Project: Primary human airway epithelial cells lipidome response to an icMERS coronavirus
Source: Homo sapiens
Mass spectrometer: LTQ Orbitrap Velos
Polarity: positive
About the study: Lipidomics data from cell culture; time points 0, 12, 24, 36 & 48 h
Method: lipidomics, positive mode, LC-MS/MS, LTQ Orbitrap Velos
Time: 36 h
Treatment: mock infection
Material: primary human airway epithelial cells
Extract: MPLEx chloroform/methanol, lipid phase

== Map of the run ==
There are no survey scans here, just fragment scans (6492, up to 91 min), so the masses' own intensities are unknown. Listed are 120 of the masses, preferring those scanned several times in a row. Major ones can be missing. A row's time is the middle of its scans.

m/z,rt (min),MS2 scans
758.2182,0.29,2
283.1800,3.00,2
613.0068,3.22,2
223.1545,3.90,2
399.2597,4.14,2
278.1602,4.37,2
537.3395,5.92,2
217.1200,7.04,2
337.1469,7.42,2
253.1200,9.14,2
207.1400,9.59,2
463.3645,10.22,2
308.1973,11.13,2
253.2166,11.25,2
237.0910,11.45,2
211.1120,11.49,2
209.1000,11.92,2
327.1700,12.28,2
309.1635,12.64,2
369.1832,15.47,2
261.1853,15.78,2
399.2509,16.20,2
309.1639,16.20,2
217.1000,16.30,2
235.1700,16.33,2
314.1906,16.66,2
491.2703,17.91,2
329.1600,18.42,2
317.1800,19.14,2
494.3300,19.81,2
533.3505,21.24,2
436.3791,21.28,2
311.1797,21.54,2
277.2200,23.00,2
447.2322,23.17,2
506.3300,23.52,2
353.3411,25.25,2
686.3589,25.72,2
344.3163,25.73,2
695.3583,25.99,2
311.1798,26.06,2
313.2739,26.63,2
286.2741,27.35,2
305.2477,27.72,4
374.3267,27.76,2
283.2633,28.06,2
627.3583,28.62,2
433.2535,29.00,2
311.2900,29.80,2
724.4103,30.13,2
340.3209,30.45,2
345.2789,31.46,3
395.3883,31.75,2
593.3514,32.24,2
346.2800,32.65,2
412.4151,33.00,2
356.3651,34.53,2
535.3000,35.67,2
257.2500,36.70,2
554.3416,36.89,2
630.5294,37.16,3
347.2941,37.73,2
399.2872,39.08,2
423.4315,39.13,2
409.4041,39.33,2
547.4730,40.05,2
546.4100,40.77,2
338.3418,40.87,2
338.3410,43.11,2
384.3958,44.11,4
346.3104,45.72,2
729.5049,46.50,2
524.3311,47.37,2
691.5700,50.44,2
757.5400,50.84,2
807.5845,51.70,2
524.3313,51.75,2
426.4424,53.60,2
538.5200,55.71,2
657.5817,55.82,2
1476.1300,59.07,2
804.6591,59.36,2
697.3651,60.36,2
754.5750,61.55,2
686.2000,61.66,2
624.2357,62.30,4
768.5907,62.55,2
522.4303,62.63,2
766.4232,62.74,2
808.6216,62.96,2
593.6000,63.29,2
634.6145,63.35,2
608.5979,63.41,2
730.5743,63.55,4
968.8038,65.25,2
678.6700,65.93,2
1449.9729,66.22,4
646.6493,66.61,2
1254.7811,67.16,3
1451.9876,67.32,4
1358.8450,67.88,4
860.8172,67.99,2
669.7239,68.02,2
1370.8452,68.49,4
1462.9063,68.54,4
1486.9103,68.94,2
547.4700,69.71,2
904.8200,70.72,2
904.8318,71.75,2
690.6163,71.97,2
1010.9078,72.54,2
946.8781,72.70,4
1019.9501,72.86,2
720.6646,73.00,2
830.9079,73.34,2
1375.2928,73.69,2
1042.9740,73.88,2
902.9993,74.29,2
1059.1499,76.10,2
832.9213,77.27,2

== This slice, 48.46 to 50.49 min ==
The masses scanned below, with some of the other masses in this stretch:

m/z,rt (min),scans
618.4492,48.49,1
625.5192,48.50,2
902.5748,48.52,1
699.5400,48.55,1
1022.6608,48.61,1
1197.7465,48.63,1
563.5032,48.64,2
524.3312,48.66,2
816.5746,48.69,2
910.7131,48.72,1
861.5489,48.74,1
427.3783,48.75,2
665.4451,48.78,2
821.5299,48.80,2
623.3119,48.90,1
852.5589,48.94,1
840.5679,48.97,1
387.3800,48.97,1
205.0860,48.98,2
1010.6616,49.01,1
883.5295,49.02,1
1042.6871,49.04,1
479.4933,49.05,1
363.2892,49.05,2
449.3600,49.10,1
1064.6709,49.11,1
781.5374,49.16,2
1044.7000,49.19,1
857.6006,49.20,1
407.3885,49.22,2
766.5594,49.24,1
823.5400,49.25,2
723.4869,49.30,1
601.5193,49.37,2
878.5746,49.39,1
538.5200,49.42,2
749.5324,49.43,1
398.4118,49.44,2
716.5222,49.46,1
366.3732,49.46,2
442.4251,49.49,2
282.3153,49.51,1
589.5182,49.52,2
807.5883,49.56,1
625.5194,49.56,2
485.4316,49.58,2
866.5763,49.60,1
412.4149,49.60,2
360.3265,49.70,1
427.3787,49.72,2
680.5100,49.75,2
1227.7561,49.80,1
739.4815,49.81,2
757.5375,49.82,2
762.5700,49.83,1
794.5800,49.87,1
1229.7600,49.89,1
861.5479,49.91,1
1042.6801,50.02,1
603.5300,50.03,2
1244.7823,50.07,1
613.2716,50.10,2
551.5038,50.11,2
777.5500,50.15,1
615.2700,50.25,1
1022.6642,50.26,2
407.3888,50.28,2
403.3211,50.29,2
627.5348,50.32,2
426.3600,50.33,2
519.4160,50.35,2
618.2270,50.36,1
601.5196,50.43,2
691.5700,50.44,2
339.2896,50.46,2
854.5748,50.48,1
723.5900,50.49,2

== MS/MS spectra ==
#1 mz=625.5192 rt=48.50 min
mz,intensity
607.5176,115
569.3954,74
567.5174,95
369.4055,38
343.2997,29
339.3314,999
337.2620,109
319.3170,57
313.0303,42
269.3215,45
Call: Best ion formula, uncertain: C41H69O4+. Much of the strong signal is not assigned to this ion.

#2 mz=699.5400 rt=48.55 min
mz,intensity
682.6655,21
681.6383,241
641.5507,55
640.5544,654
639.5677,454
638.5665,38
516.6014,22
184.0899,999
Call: Best ion formula, uncertain: C45H71N4S+.
Peak assignments: 184.0899 = C8H14N3S+; 640.5544 = C44H70N3+ (CHNS lost); 641.5507 = C43H69N4+ (C2H2S lost)

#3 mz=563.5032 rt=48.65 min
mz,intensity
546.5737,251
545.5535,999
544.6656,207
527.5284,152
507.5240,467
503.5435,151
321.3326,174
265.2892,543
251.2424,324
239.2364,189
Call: Best ion formula, uncertain: C36H67O4+.

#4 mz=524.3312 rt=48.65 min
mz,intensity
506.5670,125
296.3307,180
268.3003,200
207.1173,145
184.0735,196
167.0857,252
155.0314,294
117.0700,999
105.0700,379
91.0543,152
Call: Best ion formula, uncertain: C39H42N+.
Peak assignments: 91.0543 = C7H7+; 105.0700 = C8H9+; 117.0700 = C9H9+; 167.0857 = C13H11+; 207.1173 = C16H15+

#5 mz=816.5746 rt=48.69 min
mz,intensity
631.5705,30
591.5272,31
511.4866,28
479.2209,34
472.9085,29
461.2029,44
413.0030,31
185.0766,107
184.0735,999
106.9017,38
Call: Probably PC 36:3;O2, C44H82NO10P, as [M+H]+.
Peak assignments: 184.0735 = C5H15NO4P+

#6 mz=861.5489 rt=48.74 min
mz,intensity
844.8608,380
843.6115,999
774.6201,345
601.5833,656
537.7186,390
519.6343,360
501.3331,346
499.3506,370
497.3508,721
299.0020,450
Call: Best ion formula, uncertain: C45H82O13P+. This ion alone may not settle the call.

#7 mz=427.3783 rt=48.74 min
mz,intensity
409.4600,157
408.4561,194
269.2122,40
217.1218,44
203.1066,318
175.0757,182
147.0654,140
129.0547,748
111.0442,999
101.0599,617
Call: C26H51O4+; most likely C26H50O4 as [M+H]+. No structure assigned.
Peak assignments: 101.0599 = C5H9O2+; 111.0442 = C6H7O2+; 129.0547 = C6H9O3+; 147.0654 = C6H11O4+; 269.2122 = C16H29O3+ (C10H22O lost)
Structure candidates for C26H50O4 [M+H]+, most likely first: bis(8-methylnonyl) hexanedioate, CC(C)CCCCCCCOC(=O)CCCCC(=O)OCCCCCCCC(C)C: 21%; didecyl hexanedioate, CCCCCCCCCCOC(=O)CCCCC(=O)OCCCCCCCCCC: 8%; bis(5-methyl-2-propan-2-ylhexyl) hexanedioate, CC(C)CCC(COC(=O)CCCCC(=O)OCC(CCC(C)C)C(C)C)C(C)C: 3%; none of these: 68%

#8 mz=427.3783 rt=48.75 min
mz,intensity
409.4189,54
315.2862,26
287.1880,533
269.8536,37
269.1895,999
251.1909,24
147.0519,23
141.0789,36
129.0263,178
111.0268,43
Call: Composition C26H51O4+; not identified further. This scan alone may not settle the call. Much of the strong signal is not assigned to this ion.

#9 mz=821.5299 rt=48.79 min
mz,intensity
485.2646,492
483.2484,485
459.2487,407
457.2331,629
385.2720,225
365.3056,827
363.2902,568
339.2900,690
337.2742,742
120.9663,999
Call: Best ion formula, uncertain: C44H79NaO10P+.
Peak assignments: 337.2742 = C21H37O3+; 339.2900 = C21H39O3+; 363.2902 = C23H39O3+; 365.3056 = C23H41O3+; 457.2331 = C21H39NaO7P+; 459.2487 = C21H41NaO7P+; 483.2484 = C23H41NaO7P+

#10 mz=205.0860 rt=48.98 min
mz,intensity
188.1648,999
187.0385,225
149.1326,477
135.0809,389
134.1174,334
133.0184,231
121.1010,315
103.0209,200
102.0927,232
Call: Best ion formula, uncertain: C12H13O3+. This scan alone may not settle the call.

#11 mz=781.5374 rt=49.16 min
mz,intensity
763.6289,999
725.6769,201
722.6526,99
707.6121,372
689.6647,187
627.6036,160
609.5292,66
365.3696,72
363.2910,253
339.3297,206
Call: Best ion formula, uncertain: C44H78O9P+. Much of the strong signal is not assigned to this ion.

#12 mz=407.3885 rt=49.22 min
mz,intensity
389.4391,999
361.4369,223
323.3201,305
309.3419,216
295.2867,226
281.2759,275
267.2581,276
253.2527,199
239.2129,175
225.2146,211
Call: Composition C27H51O2+; not identified further. This scan alone may not settle the call. Much of the strong signal is not assigned to this ion.

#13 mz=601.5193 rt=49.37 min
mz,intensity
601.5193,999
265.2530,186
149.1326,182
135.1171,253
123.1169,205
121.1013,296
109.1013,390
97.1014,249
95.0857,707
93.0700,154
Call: C39H69O4+; most likely C39H70O5 as [M+H-H2O]+. No structure assigned.
Peak assignments: 93.0700 = C7H9+; 95.0857 = C7H11+; 97.1014 = C7H13+; 109.1013 = C8H13+; 121.1013 = C9H13+; 123.1169 = C9H15+; 135.1171 = C10H15+; 149.1326 = C11H17+; 265.2530 = C18H33O+; 601.5193 = precursor

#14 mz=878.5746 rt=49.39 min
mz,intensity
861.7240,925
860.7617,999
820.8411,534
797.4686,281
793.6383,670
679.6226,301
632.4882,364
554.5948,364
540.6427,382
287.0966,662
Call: Best ion formula, uncertain: C45H85NO13P+.

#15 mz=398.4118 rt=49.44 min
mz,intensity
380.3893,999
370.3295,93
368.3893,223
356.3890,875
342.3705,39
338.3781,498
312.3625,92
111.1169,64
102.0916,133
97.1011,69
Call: By mass alone: 111.1169 C8H15+, 102.0916 C5H12NO+, 97.1011 C7H13+.

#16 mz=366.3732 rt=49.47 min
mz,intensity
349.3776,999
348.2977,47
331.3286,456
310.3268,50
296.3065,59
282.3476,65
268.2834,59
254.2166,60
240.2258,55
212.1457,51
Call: Composition C24H48NO+; not identified further. This scan alone may not settle the call. Much of the strong signal is not assigned to this ion.

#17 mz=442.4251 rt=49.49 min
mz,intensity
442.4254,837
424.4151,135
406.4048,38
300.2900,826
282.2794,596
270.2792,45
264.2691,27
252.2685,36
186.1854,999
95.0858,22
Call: Probably Cer 27:0;O2, C27H55NO3, as [M+H]+.
Peak assignments: 186.1854 = C11H24NO+; 270.2792 = C17H36NO+ (C10H20O2 lost); 282.2794 = C18H36NO+ (C9H20O2 lost); 300.2900 = C18H38NO2+ (C9H18O lost); 424.4151 = C27H54NO2+ (H2O lost); 442.4254 = precursor

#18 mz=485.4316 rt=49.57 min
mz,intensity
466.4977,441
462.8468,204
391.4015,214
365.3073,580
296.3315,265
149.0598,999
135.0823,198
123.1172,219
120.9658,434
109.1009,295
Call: By mass alone: 123.1172 C9H15+, 109.1009 C8H13+.

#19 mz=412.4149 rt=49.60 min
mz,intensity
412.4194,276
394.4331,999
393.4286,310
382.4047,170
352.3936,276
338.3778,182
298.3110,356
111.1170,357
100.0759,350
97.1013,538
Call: Best ion formula, uncertain: C26H54NO2+. This scan alone may not settle the call.
Peak assignments: 97.1013 = C7H13+; 100.0759 = C5H10NO+; 111.1170 = C8H15+; 298.3110 = C19H40NO+ (C7H14O lost); 338.3778 = C23H48N+ (C3H6O2 lost); 352.3936 = C24H50N+ (C2H4O2 lost); 382.4047 = C25H52NO+ (CH2O lost); 412.4194 = precursor

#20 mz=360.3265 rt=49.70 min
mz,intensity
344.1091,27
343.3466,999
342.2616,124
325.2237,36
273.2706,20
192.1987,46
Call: Best ion formula, uncertain: C24H42NO+. This scan alone may not settle the call. Much of the strong signal is not assigned to this ion.

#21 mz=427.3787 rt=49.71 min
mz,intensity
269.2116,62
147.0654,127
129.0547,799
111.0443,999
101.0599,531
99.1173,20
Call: C26H51O4+; most likely C26H50O4 as [M+H]+. No structure assigned.
Peak assignments: 101.0599 = C5H9O2+; 111.0443 = C6H7O2+; 129.0547 = C6H9O3+; 147.0654 = C6H11O4+; 269.2116 = C16H29O3+ (C10H22O lost)
Structure candidates for C26H50O4 [M+H]+, most likely first: bis(8-methylnonyl) hexanedioate, CC(C)CCCCCCCOC(=O)CCCCC(=O)OCCCCCCCC(C)C: 21%; didecyl hexanedioate, CCCCCCCCCCOC(=O)CCCCC(=O)OCCCCCCCCCC: 8%; bis(5-methyl-2-propan-2-ylhexyl) hexanedioate, CC(C)CCC(COC(=O)CCCCC(=O)OCC(CCC(C)C)C(C)C)C(C)C: 3%; none of these: 68%

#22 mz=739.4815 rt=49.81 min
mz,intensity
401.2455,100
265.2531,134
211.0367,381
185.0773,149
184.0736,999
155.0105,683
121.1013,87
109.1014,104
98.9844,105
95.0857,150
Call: By mass alone: 121.1013 C9H13+, 109.1014 C8H13+, 95.0857 C7H11+.

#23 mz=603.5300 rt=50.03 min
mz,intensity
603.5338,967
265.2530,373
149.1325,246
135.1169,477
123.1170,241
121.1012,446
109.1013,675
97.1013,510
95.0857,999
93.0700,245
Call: By mass alone: 149.1325 C11H17+, 135.1169 C10H15+, 123.1170 C9H15+, 121.1012 C9H13+, 109.1013 C8H13+, 97.1013 C7H13+, 95.0857 C7H11+, 93.0700 C7H9+.

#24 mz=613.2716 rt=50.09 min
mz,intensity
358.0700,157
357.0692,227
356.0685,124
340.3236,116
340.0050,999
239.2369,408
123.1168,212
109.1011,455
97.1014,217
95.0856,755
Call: By mass alone: 123.1168 C9H15+, 109.1011 C8H13+, 97.1014 C7H13+, 95.0856 C7H11+.

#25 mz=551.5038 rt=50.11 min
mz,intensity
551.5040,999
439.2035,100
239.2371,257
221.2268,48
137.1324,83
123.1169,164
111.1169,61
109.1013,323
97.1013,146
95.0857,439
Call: Composition C35H67O4+; not identified further.
Peak assignments: 95.0857 = C7H11+; 97.1013 = C7H13+; 109.1013 = C8H13+; 111.1169 = C8H15+; 123.1169 = C9H15+; 137.1324 = C10H17+; 221.2268 = C16H29+; 239.2371 = C16H31O+; 551.5040 = precursor

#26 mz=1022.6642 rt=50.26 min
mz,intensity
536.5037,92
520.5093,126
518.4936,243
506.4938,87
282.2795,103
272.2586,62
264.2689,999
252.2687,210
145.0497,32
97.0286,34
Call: C52H96NO18+; most likely C52H95NO18 as [M+H]+. No structure assigned.
Peak assignments: 252.2687 = C17H34N+; 264.2689 = C18H34N+; 272.2586 = C16H34NO2+; 282.2795 = C18H36NO+; 506.4938 = C33H64NO2+; 518.4936 = C34H64NO2+

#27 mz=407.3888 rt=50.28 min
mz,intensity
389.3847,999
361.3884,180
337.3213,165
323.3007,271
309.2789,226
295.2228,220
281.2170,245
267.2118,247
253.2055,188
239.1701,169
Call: Best ion formula, uncertain: C27H51O2+. Much of the strong signal is not assigned to this ion.

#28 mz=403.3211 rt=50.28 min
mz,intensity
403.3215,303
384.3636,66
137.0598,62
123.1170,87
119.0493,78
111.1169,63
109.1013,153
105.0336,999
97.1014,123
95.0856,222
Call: C26H43O3+; most likely C26H42O3 as [M+H]+. No structure assigned.
Peak assignments: 95.0856 = C7H11+; 97.1014 = C7H13+; 105.0336 = C7H5O+; 109.1013 = C8H13+; 111.1169 = C8H15+; 119.0493 = C8H7O+; 123.1170 = C9H15+; 137.0598 = C8H9O2+; 403.3215 = precursor
Structure candidates for C26H42O3 [M+H]+, most likely first: phenacyl octadecanoate, CCCCCCCCCCCCCCCCCC(=O)OCC(=O)c1ccccc1: 39%; 2-(4-hydroxyphenyl)ethenyl octadecanoate, CCCCCCCCCCCCCCCCCC(=O)OC=Cc1ccc(O)cc1: 5%; none of these: 56%

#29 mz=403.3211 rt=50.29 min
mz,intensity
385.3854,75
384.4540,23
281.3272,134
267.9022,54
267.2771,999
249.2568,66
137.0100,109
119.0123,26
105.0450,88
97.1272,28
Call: Composition C26H43O3+; not identified further. This scan alone may not settle the call. Much of the strong signal is not assigned to this ion.

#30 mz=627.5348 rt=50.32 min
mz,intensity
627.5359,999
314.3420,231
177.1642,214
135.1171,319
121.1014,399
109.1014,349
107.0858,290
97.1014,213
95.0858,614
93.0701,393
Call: C41H71O4+; most likely C41H72O5 as [M+H-H2O]+. No structure assigned.
Peak assignments: 93.0701 = C7H9+; 95.0858 = C7H11+; 97.1014 = C7H13+; 107.0858 = C8H11+; 109.1014 = C8H13+; 121.1014 = C9H13+; 135.1171 = C10H15+; 177.1642 = C13H21+; 627.5359 = precursor

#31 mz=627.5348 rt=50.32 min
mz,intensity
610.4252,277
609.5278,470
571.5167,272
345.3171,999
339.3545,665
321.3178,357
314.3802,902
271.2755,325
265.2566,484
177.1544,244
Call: Best ion formula, uncertain: C41H71O4+.

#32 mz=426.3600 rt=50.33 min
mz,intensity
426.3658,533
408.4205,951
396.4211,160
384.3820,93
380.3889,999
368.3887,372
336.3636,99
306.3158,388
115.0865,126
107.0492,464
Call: By mass alone: 115.0865 C5H11N2O+, 107.0492 C7H7O+.

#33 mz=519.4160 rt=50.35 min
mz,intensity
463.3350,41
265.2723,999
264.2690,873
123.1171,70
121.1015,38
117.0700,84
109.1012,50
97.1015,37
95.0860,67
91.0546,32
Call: By mass alone: 123.1171 C9H15+, 117.0700 C9H9+, 109.1012 C8H13+, 95.0860 C7H11+.

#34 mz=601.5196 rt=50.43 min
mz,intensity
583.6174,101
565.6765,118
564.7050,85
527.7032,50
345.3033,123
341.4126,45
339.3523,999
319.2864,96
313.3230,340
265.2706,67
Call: Composition C39H69O4+; not identified further. This scan alone may not settle the call. Much of the strong signal is not assigned to this ion.

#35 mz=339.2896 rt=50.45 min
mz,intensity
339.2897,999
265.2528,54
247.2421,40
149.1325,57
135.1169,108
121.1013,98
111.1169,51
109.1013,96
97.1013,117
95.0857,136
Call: C21H39O3+; most likely C21H40O4 as [M+H-H2O]+. No structure assigned.
Peak assignments: 95.0857 = C7H11+; 97.1013 = C7H13+; 109.1013 = C8H13+; 111.1169 = C8H15+; 121.1013 = C9H13+; 135.1169 = C10H15+; 149.1325 = C11H17+ (C10H22O3 lost); 247.2421 = C18H31+ (C3H8O3 lost); 265.2528 = C18H33O+ (C3H6O2 lost); 339.2897 = precursor

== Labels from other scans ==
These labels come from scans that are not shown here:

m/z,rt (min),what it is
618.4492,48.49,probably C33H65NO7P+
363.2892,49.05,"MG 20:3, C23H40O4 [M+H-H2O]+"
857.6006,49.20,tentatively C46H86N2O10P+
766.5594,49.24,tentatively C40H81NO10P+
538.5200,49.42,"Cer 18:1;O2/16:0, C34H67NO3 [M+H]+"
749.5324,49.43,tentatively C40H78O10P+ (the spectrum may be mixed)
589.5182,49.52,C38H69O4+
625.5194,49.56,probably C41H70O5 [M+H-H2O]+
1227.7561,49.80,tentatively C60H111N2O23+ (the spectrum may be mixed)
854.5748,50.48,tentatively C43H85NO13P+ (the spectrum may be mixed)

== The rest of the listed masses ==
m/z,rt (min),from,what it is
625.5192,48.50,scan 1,tentatively C41H69O4+ (the spectrum may be mixed)
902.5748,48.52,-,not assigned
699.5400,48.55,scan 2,tentatively C45H71N4S+
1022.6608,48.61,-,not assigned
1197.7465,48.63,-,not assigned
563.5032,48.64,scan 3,tentatively C36H67O4+
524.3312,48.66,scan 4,tentatively C39H42N+
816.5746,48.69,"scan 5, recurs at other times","likely PC 36:3;O2, C44H82NO10P [M+H]+ (perhaps background, or a peak's tail)"
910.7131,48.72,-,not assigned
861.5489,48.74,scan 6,tentatively C45H82O13P+
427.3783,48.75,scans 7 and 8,probably C26H50O4 [M+H]+
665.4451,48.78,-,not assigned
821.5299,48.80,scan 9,tentatively C44H79NaO10P+
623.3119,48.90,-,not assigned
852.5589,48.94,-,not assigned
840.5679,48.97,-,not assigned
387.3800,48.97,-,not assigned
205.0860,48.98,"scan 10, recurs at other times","tentatively C12H13O3+ (perhaps background, or a peak's tail)"
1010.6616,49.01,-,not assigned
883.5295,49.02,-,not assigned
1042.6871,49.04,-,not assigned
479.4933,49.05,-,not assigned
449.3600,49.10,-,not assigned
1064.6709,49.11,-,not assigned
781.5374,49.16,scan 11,tentatively C44H78O9P+ (the spectrum may be mixed)
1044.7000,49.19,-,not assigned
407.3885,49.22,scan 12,probably C27H51O2+ (the spectrum may be mixed)
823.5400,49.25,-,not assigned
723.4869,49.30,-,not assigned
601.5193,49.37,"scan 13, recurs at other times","probably C39H70O5 [M+H-H2O]+ (perhaps background, or a peak's tail)"
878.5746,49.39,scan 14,tentatively C45H85NO13P+
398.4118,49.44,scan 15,not assigned
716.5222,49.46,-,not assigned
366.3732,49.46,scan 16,probably C24H48NO+ (the spectrum may be mixed)
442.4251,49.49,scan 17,"likely Cer 27:0;O2, C27H55NO3 [M+H]+"
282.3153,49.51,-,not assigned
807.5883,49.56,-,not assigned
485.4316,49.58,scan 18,not assigned
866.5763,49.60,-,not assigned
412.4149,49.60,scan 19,tentatively C26H54NO2+
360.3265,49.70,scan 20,tentatively C24H42NO+ (the spectrum may be mixed)
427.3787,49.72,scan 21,probably C26H50O4 [M+H]+
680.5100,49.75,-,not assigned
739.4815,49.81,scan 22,not assigned
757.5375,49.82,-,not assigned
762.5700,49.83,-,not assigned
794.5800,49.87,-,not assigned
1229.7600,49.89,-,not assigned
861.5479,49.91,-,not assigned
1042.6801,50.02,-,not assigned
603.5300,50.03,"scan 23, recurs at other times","not assigned (perhaps background, or a peak's tail)"
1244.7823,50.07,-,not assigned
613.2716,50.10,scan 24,not assigned
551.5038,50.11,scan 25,C35H67O4+
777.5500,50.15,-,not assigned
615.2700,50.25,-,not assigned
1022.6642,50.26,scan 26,probably C52H95NO18 [M+H]+
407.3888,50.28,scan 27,tentatively C27H51O2+ (the spectrum may be mixed)
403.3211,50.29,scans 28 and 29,probably C26H42O3 [M+H]+
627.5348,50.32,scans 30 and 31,probably C41H72O5 [M+H-H2O]+
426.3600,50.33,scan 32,not assigned
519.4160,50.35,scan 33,not assigned
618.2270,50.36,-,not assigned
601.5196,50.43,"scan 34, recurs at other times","probably C39H69O4+ (the spectrum may be mixed) (perhaps background, or a peak's tail)"
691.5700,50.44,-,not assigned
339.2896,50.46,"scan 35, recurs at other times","probably C21H40O4 [M+H-H2O]+ (perhaps background, or a peak's tail)"
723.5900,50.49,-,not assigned